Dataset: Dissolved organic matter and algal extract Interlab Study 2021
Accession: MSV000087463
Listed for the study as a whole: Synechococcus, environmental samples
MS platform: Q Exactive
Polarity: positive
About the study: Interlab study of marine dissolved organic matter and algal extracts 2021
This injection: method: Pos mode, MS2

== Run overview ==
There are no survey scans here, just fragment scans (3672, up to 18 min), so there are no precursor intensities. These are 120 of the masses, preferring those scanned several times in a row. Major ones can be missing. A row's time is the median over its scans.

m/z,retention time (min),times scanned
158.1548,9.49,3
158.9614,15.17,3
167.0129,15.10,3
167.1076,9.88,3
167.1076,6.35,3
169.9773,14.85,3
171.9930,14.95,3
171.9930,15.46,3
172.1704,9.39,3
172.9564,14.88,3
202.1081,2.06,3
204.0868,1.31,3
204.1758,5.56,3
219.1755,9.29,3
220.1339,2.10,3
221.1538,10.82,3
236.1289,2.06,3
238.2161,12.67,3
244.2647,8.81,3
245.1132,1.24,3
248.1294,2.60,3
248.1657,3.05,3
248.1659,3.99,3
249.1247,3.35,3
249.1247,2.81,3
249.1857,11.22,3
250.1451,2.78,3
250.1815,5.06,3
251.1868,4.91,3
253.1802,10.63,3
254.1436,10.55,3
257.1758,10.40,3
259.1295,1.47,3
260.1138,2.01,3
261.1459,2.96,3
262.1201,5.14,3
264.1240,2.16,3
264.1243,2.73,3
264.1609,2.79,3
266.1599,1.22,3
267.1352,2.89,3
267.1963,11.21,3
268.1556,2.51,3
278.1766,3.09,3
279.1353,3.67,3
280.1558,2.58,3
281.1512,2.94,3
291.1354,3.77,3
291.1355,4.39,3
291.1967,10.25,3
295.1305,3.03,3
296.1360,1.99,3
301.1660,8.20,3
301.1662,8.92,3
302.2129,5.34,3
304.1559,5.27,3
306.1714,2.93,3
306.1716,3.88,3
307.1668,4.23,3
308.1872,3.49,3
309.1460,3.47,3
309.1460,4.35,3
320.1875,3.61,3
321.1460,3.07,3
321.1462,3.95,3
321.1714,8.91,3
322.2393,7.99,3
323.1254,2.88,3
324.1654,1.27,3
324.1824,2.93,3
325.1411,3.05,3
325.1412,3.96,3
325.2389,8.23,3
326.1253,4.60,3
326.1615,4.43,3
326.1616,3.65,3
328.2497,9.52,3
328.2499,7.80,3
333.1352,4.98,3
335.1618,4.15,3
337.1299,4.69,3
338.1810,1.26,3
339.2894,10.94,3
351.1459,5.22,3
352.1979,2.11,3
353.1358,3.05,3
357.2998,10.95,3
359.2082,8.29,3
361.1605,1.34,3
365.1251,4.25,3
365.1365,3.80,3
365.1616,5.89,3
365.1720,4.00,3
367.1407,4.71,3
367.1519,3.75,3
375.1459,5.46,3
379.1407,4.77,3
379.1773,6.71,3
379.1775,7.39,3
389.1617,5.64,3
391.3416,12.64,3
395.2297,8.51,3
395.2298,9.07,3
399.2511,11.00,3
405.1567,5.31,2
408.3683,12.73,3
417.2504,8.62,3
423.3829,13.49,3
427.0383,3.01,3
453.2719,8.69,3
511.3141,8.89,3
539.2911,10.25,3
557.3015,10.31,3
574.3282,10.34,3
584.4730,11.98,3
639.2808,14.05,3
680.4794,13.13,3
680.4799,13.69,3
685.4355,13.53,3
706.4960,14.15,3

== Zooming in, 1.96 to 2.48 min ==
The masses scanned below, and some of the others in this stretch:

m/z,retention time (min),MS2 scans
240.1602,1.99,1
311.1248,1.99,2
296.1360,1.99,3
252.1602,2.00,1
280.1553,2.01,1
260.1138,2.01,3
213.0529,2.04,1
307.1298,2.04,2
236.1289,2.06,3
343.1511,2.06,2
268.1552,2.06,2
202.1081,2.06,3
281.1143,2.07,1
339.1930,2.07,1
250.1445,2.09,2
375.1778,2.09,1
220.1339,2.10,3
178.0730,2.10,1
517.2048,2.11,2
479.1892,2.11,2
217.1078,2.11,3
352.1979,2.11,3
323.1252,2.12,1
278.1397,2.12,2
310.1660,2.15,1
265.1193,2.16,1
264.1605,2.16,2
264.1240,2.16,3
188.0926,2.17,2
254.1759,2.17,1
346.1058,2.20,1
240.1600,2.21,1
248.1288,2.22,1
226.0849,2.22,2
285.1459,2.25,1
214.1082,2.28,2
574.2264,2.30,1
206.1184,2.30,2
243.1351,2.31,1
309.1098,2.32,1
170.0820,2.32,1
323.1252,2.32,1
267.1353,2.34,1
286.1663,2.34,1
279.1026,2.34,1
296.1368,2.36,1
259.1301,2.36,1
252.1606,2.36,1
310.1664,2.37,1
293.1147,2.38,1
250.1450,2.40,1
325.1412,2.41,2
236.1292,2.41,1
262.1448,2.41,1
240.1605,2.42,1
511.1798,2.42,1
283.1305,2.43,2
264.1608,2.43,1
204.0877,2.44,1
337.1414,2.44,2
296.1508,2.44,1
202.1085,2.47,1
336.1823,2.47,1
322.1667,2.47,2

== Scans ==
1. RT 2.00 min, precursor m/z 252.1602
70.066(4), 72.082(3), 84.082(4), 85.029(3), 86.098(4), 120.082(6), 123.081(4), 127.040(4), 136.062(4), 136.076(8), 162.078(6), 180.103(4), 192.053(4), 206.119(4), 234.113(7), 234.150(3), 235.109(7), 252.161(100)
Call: Losses from the precursor: H2O to 234.150, C2H6O to 206.119. Best ion formula, uncertain: C14H22NO3+. (p = 0.72)

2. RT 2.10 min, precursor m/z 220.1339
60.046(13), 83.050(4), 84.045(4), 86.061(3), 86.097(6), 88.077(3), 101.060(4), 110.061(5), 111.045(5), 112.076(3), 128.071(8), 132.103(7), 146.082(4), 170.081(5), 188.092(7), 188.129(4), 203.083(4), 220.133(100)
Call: Likely formula C13H17NO2 ([M+H]+, ion C13H18NO2+). (p = 0.78)

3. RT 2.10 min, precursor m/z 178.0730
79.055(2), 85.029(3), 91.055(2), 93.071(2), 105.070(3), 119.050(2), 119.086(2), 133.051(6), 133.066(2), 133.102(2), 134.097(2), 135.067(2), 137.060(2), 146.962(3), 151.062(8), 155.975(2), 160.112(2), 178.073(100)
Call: Losses from the precursor: HCN to 151.062, CH3NO to 133.051. Best ion formula, uncertain: C7H8N5O+.

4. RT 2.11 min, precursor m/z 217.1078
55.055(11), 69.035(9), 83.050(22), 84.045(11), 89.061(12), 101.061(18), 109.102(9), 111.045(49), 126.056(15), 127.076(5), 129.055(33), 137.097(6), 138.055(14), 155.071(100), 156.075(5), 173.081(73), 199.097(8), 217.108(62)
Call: Losses from the precursor: C6H10O5 to 55.055. Fragments: 173.081 C8H13O4+, 155.071 C8H11O3+. [M+H]+ of C10H16O5; a weak lead is Lactone G (AA-DEG), O=C1CCCCC(=O)OCCOCCO1 or something close to it. (p = 0.60).
Ranked candidates for C10H16O5 [M+H]+: Lactone G (AA-DEG), O=C1CCCCC(=O)OCCOCCO1, p=0.35 | not listed, p=0.65

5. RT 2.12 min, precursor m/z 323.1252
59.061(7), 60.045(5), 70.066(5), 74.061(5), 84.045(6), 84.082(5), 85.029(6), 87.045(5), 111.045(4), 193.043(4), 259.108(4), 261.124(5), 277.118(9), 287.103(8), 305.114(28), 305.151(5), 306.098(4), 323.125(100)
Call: Losses from the precursor: NH3 to 306.098, H2O to 305.114, 2 H2O to 287.103, CH2O2 + H2O to 259.108. Best ion formula, uncertain: C15H19N2O6+. (p = 0.88)

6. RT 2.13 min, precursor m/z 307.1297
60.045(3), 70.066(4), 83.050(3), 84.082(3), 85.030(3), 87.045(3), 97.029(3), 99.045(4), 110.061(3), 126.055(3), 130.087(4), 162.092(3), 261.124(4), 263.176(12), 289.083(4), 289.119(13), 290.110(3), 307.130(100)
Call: Losses from the precursor: H2O to 289.119, CH2O2 to 261.124. Likely formula C15H18N2O5 ([M+H]+, ion C15H19N2O5+). (p = 0.71)

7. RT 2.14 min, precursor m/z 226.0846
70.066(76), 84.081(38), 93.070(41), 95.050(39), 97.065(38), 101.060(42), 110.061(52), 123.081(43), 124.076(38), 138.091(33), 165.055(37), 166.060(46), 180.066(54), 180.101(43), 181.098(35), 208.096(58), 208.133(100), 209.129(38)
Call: Fragments with one fitting formula: 110.061 C6H8NO+, 93.070 C7H9+, 84.081 C5H10N+, 70.066 C4H8N+.

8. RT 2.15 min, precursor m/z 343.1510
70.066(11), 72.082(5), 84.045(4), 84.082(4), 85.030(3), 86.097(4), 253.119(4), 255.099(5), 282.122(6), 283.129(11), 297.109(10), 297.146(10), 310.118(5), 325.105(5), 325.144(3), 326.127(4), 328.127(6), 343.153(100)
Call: Losses from the precursor: CH2O2 to 297.146, C2H6O to 297.109, C2H4O2 to 283.129. Likely formula C15H22N2O7 ([M+H]+, ion C15H23N2O7+). (p = 0.79)

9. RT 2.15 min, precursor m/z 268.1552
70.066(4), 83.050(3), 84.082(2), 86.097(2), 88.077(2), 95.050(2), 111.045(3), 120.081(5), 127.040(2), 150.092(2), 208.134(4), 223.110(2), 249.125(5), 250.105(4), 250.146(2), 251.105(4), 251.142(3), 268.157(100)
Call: Losses from the precursor: H2O to 250.146, C2H4O2 to 208.134. Fragment formulas: 208.134 C12H18NO2+, 120.081 C8H10N+, 83.050 C5H7O+, 70.066 C4H8N+. Best ion formula, uncertain: C14H22NO4+. (p = 0.89)

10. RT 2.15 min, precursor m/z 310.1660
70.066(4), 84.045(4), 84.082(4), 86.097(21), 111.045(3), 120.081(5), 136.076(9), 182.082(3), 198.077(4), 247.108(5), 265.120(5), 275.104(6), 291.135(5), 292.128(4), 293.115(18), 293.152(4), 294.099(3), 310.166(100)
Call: Best ion formula, uncertain: C16H24NO5+. (p = 0.88)

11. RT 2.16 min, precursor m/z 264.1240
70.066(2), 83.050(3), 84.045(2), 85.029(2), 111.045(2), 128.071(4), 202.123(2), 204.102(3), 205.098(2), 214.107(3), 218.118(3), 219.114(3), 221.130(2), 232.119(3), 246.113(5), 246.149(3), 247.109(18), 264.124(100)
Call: Losses from the precursor: H2O to 246.113, CH2O2 to 218.118, C2H4O2 to 204.102. The ion is C14H18NO4+. (p = 0.99)

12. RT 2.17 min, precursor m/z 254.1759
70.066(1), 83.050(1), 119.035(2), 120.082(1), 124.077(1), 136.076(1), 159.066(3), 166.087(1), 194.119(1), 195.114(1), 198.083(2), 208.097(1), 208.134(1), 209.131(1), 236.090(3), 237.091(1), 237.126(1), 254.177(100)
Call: Losses from the precursor: C2H6O to 208.134. Best ion formula, uncertain: C14H24NO3+. (p = 0.56)

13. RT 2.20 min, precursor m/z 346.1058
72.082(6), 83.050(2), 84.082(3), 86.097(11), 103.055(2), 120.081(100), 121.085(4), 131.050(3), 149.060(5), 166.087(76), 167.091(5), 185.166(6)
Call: Fragments with one fitting formula: 120.081 C8H10N+, 86.097 C5H12N+, 72.082 C4H10N+. Candidate ion formulas, none certain: C16H16N3O6+, score 0.36.

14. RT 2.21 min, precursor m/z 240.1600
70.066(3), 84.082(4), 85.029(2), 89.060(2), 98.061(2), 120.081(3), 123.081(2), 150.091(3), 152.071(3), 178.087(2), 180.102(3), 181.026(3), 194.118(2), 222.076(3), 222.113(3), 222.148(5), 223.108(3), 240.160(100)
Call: Losses from the precursor: C2H6O to 194.118. Best ion formula, uncertain: C13H22NO3+. (p = 0.89)

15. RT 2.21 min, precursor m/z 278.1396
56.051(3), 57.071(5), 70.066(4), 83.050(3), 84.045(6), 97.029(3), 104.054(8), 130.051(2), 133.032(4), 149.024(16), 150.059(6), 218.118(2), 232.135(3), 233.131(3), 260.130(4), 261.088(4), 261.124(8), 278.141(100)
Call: Losses from the precursor: H2O to 260.130, CH2O2 to 232.135, C2H4O2 to 218.118. Fragments: 260.130 C15H18NO3+, 232.135 C14H18NO2+, 149.024 C8H5O3+, 84.045 C4H6NO+, 70.066 C4H8N+, 57.071 C4H9+. Best ion formula, uncertain: C15H20NO4+. (p = 0.88)

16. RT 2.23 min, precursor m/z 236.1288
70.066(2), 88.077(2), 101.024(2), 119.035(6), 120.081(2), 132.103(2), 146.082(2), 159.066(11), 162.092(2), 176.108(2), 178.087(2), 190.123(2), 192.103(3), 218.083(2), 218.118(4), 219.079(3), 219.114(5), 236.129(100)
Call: Losses from the precursor: H2O to 218.118, CH2O2 to 190.123, C2H4O2 to 176.108. Best ion formula, uncertain: C13H18NO3+. This scan alone may not settle the call. (p = 0.87)

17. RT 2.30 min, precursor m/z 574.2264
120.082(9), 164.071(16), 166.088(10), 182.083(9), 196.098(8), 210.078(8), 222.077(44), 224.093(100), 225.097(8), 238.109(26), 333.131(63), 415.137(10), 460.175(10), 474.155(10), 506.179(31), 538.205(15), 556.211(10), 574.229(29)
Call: Losses from the precursor: 2 H2O to 538.205. [2M+NH4]+ of C10H18N2O5S; a weak lead is gamma-Glutamylmethionine, CSCCC(NC(=O)CCC(N)C(=O)O)C(=O)O or something close to it. This ion alone may not settle the call. (p = 0.59)

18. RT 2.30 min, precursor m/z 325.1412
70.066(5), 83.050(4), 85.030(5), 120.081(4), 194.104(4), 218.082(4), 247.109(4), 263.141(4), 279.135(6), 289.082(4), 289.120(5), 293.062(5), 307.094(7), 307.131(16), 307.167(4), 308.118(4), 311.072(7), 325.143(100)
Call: The ion is C15H21N2O6+. (p = 0.93)

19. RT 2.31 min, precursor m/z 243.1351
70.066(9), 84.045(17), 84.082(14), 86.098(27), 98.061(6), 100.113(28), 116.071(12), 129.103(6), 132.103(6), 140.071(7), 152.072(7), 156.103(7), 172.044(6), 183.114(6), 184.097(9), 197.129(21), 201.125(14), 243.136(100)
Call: Fragment formulas: 197.129 C10H17N2O2+, 100.113 C6H14N+, 86.098 C5H12N+, 84.045 C4H6NO+. Likely formula C11H18N2O4 ([M+H]+, ion C11H19N2O4+). (p = 0.83)

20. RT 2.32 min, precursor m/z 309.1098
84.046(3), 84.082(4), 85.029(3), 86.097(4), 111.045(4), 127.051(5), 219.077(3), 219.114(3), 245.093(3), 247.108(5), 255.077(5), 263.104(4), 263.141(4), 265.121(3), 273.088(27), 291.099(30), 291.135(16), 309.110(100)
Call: Losses from the precursor: H2O to 291.099, 2 H2O to 273.088, CH2O2 to 263.104, 3 H2O to 255.077. Assigned ions: 291.099 C14H15N2O5+, 273.088 C14H13N2O4+, 255.077 C14H11N2O3+. Likely formula C14H16N2O6 ([M+H]+, ion C14H17N2O6+). (p = 0.78)

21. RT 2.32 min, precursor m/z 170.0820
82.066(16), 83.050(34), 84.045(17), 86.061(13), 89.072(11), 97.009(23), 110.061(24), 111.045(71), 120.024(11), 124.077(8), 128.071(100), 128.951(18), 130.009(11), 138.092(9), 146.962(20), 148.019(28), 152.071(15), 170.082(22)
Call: The ion is C8H12NO3+. (p = 0.99)

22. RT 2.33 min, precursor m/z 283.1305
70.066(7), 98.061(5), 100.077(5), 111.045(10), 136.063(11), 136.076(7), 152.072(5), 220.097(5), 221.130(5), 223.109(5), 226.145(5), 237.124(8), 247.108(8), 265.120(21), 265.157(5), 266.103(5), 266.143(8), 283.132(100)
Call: Peaks explained: 265.120 C13H17N2O4+, 247.108 C13H15N2O3+, 237.124 C12H17N2O3+, 136.076 C8H10NO+, 111.045 C6H7O2+, 70.066 C4H8N+. Best ion formula, uncertain: C13H19N2O5+. (p = 0.84)

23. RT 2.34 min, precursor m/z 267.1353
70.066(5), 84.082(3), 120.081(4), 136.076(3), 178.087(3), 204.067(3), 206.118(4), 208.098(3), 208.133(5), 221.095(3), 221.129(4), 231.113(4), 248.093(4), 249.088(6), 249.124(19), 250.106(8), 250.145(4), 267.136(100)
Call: Losses from the precursor: H2O to 249.124, 2 H2O to 231.113, CH2O2 to 221.129. Fragment formulas: 249.124 C13H17N2O3+, 70.066 C4H8N+. Likely formula C13H18N2O4 ([M+H]+, ion C13H19N2O4+). (p = 0.78)

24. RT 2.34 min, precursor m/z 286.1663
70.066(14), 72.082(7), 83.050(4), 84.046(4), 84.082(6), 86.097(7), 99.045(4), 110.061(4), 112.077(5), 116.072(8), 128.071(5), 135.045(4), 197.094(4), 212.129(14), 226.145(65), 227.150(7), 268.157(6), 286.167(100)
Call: Assigned product ions: 226.145 C12H20NO3+, 212.129 C11H18NO3+, 116.072 C5H10NO2+, 86.097 C5H12N+, 72.082 C4H10N+, 70.066 C4H8N+. The ion is C14H24NO5+. (p = 0.99)

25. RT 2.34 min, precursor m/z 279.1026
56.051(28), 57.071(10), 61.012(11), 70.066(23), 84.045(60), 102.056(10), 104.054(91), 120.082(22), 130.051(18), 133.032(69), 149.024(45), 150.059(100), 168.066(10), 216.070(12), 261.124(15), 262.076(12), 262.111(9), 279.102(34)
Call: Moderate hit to gamma-Glutamylmethionine, CSCCC(NC(=O)CCC(N)C(=O)O)C(=O)O; C10H18N2O5S as [M+H]+. The formula is firmer than the structure. (Carboxylic acids and derivatives)

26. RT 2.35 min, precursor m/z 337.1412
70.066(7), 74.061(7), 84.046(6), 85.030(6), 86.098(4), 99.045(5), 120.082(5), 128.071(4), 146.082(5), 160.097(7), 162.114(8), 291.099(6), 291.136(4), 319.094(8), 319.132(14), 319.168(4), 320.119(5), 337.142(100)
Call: The ion is C16H21N2O6+. (p = 0.98)

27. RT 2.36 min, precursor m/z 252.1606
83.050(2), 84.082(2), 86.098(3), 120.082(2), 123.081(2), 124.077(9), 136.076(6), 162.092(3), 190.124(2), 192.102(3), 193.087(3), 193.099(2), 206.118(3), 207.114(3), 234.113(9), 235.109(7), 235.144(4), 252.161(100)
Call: Losses from the precursor: C2H6O to 206.118, C3H9N to 193.087. Peaks explained: 193.087 C11H13O3+, 136.076 C8H10NO+, 124.077 C7H10NO+. Likely formula C14H21NO3 ([M+H]+, ion C14H22NO3+). (p = 0.74)

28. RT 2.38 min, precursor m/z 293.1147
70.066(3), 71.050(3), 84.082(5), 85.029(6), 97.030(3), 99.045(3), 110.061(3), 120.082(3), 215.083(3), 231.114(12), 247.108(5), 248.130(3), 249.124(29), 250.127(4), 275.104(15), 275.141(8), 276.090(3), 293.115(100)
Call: Peaks explained: 275.104 C14H15N2O4+, 249.124 C13H17N2O3+, 247.108 C13H15N2O3+, 231.114 C13H15N2O2+, 85.029 C4H5O2+, 84.082 C5H10N+. The ion is C14H17N2O5+. (p = 0.99)

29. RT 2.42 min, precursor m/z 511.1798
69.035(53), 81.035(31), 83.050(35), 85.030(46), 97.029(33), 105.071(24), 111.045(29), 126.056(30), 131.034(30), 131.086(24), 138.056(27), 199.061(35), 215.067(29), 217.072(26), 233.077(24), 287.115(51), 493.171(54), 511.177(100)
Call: Losses from the precursor: H2O to 493.171. Fragments with one fitting formula: 97.029 C5H5O2+, 85.030 C4H5O2+, 83.050 C5H7O+, 81.035 C5H5O+, 69.035 C4H5O+. Candidate ion formulas, none certain: C19H31N2O14+, score 0.57.

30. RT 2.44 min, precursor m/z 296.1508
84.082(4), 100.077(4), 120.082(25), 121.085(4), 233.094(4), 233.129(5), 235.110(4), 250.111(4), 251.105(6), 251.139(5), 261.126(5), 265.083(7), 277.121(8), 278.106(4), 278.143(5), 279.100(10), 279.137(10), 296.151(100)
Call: Best ion formula, uncertain: C15H22NO5+. This ion alone may not settle the call.

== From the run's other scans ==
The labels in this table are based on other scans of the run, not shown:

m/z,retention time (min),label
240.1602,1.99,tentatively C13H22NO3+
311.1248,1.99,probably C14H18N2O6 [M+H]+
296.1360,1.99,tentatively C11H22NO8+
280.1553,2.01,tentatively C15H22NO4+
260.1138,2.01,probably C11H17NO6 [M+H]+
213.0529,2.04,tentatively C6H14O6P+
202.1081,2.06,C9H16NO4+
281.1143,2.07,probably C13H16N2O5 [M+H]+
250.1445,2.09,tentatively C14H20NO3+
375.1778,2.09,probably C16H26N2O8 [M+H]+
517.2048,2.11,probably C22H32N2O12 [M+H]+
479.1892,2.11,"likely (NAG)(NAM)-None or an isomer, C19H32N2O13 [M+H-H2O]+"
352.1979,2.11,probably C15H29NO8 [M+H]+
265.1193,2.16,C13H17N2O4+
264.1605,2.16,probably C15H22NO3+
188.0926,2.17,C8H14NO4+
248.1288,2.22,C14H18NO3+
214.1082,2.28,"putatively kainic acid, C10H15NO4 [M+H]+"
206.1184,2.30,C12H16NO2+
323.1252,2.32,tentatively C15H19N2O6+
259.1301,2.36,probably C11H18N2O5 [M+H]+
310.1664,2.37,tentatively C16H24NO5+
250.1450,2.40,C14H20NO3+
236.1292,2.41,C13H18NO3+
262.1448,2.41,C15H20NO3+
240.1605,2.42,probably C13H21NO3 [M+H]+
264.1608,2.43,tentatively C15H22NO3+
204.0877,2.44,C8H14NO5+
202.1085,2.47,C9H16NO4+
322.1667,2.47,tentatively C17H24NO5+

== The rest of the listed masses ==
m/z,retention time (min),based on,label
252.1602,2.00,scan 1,tentatively C14H22NO3+
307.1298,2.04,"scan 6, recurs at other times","probably C15H18N2O5 [M+H]+ (perhaps background, or a peak's tail)"
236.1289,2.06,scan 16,tentatively C13H18NO3+
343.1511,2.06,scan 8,probably C15H22N2O7 [M+H]+
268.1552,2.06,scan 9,tentatively C14H22NO4+
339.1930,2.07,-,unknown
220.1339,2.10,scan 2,probably C13H17NO2 [M+H]+
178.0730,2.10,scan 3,tentatively C7H8N5O+
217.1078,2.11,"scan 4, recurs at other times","tentatively Lactone G (AA-DEG) or an isomer, C10H16O5 [M+H]+, usually a lab contaminant (perhaps background, or a peak's tail)"
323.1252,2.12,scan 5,tentatively C15H19N2O6+
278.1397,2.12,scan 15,tentatively C15H20NO4+
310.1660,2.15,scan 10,tentatively C16H24NO5+
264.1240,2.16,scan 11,C14H18NO4+
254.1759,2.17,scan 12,tentatively C14H24NO3+
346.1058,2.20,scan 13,unknown
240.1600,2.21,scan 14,tentatively C13H22NO3+
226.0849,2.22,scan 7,unknown
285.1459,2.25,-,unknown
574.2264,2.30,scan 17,"tentatively gamma-Glutamylmethionine or an isomer, C10H18N2O5S [2M+NH4]+"
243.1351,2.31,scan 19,probably C11H18N2O4 [M+H]+
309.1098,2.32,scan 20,probably C14H16N2O6 [M+H]+
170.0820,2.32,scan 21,C8H12NO3+
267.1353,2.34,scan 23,probably C13H18N2O4 [M+H]+
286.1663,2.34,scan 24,C14H24NO5+
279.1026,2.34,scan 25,"tentatively gamma-Glutamylmethionine or an isomer, C10H18N2O5S [M+H]+"
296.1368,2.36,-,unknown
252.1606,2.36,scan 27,probably C14H21NO3 [M+H]+
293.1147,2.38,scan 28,C14H17N2O5+
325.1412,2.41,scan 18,C15H21N2O6+
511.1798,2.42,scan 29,unknown
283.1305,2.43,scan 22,tentatively C13H19N2O5+
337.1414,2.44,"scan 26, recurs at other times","C16H21N2O6+ (perhaps background, or a peak's tail)"
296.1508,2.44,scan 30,tentatively C15H22NO5+
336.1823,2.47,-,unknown